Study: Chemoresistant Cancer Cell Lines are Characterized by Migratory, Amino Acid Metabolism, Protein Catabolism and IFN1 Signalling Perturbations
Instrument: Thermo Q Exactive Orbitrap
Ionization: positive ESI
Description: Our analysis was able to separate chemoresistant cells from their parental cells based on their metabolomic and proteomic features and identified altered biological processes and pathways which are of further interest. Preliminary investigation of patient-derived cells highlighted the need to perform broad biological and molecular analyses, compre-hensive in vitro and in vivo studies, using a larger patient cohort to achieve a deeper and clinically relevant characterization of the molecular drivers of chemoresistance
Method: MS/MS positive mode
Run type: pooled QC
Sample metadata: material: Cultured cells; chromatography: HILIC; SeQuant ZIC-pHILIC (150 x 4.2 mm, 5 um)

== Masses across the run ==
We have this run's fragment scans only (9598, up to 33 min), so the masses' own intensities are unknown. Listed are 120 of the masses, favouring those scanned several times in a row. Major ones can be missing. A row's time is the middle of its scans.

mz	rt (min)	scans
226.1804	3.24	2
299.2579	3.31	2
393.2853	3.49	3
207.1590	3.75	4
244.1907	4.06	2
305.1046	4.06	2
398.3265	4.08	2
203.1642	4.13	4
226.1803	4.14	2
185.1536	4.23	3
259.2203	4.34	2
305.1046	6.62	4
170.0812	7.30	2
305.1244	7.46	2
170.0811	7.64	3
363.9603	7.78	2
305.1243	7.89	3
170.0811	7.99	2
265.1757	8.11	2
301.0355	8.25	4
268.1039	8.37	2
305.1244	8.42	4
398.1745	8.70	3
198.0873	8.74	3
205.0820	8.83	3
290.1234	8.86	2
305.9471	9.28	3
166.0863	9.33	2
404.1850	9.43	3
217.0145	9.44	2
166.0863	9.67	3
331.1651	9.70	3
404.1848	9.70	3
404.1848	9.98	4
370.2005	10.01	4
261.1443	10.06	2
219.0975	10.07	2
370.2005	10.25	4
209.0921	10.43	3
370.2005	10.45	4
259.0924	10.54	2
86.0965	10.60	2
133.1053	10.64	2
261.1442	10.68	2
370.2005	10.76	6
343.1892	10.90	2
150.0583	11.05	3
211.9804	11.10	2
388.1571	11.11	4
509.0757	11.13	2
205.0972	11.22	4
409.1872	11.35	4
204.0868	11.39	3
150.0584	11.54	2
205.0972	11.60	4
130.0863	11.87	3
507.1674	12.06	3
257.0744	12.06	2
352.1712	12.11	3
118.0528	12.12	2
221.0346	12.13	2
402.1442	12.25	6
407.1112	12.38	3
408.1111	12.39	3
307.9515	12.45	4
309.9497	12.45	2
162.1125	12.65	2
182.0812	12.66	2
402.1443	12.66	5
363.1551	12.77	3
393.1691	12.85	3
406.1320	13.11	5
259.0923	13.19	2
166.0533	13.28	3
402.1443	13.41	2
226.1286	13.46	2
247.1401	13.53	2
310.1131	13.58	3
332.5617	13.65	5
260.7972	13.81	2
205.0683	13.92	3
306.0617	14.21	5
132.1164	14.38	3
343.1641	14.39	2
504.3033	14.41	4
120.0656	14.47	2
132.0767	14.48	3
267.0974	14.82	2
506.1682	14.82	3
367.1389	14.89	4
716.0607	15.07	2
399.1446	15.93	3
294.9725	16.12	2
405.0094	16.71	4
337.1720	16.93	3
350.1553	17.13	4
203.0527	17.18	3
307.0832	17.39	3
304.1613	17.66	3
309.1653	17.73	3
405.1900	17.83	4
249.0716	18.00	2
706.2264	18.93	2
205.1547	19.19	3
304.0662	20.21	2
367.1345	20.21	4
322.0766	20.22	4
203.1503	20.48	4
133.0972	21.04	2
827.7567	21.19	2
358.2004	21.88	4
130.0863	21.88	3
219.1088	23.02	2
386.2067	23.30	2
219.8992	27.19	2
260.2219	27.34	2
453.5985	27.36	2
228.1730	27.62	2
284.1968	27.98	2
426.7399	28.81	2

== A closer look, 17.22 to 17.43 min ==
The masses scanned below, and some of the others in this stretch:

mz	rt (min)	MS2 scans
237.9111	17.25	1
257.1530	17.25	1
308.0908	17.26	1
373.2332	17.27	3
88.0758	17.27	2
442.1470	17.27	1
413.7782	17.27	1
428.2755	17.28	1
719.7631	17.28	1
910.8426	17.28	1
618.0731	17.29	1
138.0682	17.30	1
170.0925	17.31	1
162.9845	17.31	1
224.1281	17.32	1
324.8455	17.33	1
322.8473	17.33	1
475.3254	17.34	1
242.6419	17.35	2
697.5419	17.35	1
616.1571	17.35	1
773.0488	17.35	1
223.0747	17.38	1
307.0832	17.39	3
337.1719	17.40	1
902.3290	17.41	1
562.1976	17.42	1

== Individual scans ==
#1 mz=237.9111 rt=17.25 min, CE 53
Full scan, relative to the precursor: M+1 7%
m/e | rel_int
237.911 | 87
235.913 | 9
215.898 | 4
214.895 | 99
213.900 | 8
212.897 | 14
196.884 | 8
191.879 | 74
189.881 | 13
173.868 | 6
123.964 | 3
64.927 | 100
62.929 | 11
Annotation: Likely inorganic or metal-containing ion.

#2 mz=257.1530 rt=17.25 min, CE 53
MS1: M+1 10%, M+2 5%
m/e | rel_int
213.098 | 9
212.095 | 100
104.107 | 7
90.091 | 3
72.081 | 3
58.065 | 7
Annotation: Precursor loses C2H7N to 212.095. By mass alone: 104.107 C5H14NO+, 58.065 C3H8N+.

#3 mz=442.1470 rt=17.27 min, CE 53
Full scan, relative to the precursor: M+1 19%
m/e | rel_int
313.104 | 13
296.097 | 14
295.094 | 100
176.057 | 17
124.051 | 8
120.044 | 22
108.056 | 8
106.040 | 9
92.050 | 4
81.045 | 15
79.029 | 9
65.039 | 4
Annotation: Level 3: C19H19N7O6 | [M+H]+ | folic acid or isomer | c1(C(=O)NC(CCC(=O)O)C(=O)O)ccc(NCc2cnc3[nH]c(=N)nc(O)c3n2)cc1. Compound class: Carboxylic acids and derivatives.
Peaks: 120.044 C7H6NO+; 176.057 C7H6N5O+; 313.104 C14H13N6O3+

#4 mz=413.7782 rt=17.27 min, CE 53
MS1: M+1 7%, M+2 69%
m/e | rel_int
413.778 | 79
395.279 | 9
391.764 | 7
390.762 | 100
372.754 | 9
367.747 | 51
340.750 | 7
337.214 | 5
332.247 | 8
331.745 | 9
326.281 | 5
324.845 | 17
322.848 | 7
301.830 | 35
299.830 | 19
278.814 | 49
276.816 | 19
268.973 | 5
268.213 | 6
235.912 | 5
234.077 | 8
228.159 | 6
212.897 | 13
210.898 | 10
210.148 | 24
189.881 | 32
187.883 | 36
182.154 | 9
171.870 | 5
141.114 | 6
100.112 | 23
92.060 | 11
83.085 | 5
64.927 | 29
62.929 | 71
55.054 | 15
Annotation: Likely inorganic or metal-containing ion.

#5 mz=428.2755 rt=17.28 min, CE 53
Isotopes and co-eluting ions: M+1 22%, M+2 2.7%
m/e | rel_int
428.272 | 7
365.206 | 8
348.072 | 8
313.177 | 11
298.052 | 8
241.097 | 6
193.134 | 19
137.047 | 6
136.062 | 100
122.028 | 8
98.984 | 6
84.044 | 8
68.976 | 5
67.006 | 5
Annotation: By mass alone: 136.062 C5H6N5+, 84.044 C4H6NO+.

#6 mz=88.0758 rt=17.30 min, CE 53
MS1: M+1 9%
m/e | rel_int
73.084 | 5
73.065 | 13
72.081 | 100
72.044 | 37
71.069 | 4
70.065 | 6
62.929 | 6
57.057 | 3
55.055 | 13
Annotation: Composition C4H10NO+; not identified further.

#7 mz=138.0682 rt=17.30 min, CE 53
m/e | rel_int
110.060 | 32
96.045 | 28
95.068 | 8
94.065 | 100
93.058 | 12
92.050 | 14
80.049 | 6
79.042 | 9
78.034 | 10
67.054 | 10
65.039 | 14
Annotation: By mass alone: 110.060 C6H8NO+, 96.045 C5H6NO+, 94.065 C6H8N+, 92.050 C6H6N+, 80.049 C5H6N+, 78.034 C5H4N+, 67.054 C5H7+, 65.039 C5H5+. The spectrum may be mixed.

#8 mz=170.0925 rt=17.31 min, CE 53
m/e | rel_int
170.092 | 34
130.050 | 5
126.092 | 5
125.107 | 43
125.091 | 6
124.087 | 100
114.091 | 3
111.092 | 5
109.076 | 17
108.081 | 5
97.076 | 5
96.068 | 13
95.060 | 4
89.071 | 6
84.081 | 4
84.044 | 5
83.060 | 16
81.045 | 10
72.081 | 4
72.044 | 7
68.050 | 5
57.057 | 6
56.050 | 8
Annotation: Tentatively 1-Methyl-L-histidine, Cn1cnc(CC(N)C(=O)O)c1 (C7H11N3O2, [M+H]+). The call may need more than this one scan.
Candidates for C7H11N3O2 [M+H]+, with the chance of each: 1-Methyl-L-histidine, Cn1cnc(CC(N)C(=O)O)c1, p=0.62; none of these, p=0.38
Peaks: 56.050 C3H6N+; 68.050 C4H6N+; 72.044 C3H6NO+ (loss of C4H6N2O); 81.045 C4H5N2+ (loss of C3H7NO2); 83.060 C4H7N2+ (loss of C3H5NO2); 84.044 C4H6NO+ (loss of C3H6N2O); 84.081 C5H10N+ (loss of C2H2N2O2); 89.071 C3H9N2O+ (loss of C4H3NO); 97.076 C5H9N2+ (loss of C2H3NO2); 109.076 C6H9N2+ (loss of CH3NO2); 111.092 C6H11N2+ (loss of CHNO2); 124.087 C6H10N3+ (loss of CH2O2); 170.092 C7H12N3O2+ (precursor)

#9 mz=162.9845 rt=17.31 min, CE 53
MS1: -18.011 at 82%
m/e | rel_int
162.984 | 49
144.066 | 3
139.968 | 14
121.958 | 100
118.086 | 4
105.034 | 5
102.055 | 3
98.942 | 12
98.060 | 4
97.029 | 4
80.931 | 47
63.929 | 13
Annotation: Likely inorganic or metal-containing ion.

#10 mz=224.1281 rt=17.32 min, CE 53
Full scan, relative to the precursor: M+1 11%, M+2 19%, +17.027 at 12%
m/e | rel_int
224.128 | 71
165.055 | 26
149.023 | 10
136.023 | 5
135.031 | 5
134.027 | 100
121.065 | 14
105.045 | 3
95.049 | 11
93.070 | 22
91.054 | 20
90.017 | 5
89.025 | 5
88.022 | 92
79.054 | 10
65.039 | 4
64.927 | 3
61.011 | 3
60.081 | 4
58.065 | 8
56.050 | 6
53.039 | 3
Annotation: Ion formula probably C12H18NO3+. Some main peaks are unassigned, so the spectrum may be mixed.

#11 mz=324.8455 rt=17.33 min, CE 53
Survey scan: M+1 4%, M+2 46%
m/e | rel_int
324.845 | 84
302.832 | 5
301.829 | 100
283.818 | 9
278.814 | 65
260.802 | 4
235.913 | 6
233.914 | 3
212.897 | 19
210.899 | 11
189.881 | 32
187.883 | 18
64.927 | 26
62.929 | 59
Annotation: Likely inorganic or metal-containing ion.

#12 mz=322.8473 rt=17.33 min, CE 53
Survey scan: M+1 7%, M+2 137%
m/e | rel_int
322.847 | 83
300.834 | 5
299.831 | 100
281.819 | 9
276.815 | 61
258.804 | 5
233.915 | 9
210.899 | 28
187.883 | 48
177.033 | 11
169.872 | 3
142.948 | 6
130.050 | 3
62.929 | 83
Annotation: Likely inorganic or metal-containing ion.

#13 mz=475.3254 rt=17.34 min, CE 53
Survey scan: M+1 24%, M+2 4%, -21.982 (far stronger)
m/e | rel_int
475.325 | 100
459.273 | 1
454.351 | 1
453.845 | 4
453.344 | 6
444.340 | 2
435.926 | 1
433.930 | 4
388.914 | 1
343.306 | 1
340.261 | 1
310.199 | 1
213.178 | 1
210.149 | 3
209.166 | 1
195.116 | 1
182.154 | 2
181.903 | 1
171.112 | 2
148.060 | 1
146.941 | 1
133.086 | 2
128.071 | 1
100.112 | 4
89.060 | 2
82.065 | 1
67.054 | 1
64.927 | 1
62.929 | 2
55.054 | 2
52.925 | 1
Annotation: By mass alone: 133.086 C6H13O3+, 128.071 C6H10NO2+, 100.112 C6H14N+, 89.060 C4H9O2+, 82.065 C5H8N+, 67.054 C5H7+, 55.054 C4H7+.

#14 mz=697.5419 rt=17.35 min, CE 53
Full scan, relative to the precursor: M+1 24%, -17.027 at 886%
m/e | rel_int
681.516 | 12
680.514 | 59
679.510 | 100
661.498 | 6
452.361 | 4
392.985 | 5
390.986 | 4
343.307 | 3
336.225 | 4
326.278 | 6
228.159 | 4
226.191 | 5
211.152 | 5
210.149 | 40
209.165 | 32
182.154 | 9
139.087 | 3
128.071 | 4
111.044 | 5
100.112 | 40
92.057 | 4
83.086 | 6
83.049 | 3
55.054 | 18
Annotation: By mass alone: 100.112 C6H14N+, 83.086 C6H11+, 55.054 C4H7+.

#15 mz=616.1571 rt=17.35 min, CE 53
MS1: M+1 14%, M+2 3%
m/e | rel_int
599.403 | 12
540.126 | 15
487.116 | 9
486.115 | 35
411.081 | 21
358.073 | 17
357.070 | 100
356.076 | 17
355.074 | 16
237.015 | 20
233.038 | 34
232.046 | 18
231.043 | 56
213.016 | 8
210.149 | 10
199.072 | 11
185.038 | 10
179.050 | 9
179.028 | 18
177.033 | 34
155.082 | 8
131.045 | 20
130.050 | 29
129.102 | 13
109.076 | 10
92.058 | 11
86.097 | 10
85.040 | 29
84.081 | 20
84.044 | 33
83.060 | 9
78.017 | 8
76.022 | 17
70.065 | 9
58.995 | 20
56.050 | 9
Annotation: By mass alone: 155.082 C7H11N2O2+, 130.050 C5H8NO3+, 129.102 C6H13N2O+, 109.076 C6H9N2+, 86.097 C5H12N+, 85.040 C3H5N2O+, 84.081 C5H10N+, 84.044 C4H6NO+, 83.060 C4H7N2+, 70.065 C4H8N+, 56.050 C3H6N+.

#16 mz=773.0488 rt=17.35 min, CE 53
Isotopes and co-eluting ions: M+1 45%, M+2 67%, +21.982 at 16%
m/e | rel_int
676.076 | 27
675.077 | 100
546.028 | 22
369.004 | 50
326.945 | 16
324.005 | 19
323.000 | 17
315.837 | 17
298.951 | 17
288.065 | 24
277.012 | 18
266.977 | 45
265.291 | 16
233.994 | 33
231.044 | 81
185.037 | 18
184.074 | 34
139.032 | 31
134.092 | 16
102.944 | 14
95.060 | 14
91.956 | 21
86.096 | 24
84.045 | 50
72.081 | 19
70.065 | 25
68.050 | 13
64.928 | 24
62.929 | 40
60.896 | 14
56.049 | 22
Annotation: By mass alone: 86.096 C5H12N+, 84.045 C4H6NO+, 72.081 C4H10N+, 70.065 C4H8N+, 68.050 C4H6N+, 56.049 C3H6N+.

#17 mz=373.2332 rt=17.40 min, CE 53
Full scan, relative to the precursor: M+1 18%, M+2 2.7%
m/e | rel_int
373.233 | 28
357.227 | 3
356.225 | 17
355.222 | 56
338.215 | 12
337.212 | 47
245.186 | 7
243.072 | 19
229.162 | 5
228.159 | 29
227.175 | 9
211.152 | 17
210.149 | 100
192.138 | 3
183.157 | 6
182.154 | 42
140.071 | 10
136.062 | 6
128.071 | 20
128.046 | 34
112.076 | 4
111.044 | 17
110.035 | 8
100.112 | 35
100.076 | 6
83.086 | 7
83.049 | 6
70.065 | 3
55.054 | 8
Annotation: Likely O=C(O)CCCCC(=O)NCCCCCCNC(=O)CCCCC(=O)O (C18H32N2O6, [M+H]+).
Candidates for C18H32N2O6 [M+H]+, with the chance of each: O=C(O)CCCCC(=O)NCCCCCCNC(=O)CCCCC(=O)O, p=0.76; none of these, p=0.24
Peaks: 55.054 C4H7+; 83.049 C5H7O+; 83.086 C6H11+; 100.076 C5H10NO+; 100.112 C6H14N+; 111.044 C6H7O2+; 128.071 C6H10NO2+; 140.071 C7H10NO2+; 182.154 C11H20NO+; 210.149 C12H20NO2+; 227.175 C12H23N2O2+; 228.159 C12H22NO3+ (piece *CCCCCCNC(=O)CCCCC(=O)O); 245.186 C12H25N2O3+ (piece *NCCCCCCNC(=O)CCCCC(=O)O); 337.212 C18H29N2O4+ (loss of 2 H2O); 355.222 C18H31N2O5+ (loss of H2O); 373.233 C18H33N2O6+ (precursor)

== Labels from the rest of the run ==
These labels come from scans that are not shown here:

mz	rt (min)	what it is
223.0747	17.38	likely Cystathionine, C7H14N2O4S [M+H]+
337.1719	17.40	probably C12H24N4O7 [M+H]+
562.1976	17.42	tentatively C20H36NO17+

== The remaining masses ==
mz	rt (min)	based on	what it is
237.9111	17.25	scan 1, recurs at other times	probably an inorganic or metal-containing ion (perhaps background, or a peak's tail)
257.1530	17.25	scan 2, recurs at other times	not assigned (perhaps background, or a peak's tail)
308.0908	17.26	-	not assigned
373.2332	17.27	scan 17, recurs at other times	likely O=C(O)CCCCC(=O)NCCCCCCNC(=O)CCCCC(=O)O, C18H32N2O6 [M+H]+, usually a lab contaminant (perhaps background, or a peak's tail)
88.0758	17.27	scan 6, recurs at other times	probably C4H10NO+ (perhaps background, or a peak's tail)
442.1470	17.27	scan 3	tentatively folic acid or an isomer, C19H19N7O6 [M+H]+
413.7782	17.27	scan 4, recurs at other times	probably an inorganic or metal-containing ion (perhaps background, or a peak's tail)
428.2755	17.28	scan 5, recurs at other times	not assigned (perhaps background, or a peak's tail)
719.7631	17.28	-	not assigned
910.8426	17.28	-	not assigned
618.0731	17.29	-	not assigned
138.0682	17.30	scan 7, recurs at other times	not assigned (perhaps background, or a peak's tail)
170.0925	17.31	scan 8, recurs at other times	tentatively 1-Methyl-L-histidine, C7H11N3O2 [M+H]+ (perhaps background, or a peak's tail)
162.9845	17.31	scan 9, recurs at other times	probably an inorganic or metal-containing ion (perhaps background, or a peak's tail)
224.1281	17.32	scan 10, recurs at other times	tentatively C12H18NO3+ (the spectrum may be mixed) (perhaps background, or a peak's tail)
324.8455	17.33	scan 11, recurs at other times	probably an inorganic or metal-containing ion (perhaps background, or a peak's tail)
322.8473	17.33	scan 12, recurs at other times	probably an inorganic or metal-containing ion (perhaps background, or a peak's tail)
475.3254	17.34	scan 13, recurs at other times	not assigned (perhaps background, or a peak's tail)
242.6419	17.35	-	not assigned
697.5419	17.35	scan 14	not assigned
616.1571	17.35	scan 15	not assigned
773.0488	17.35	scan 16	not assigned
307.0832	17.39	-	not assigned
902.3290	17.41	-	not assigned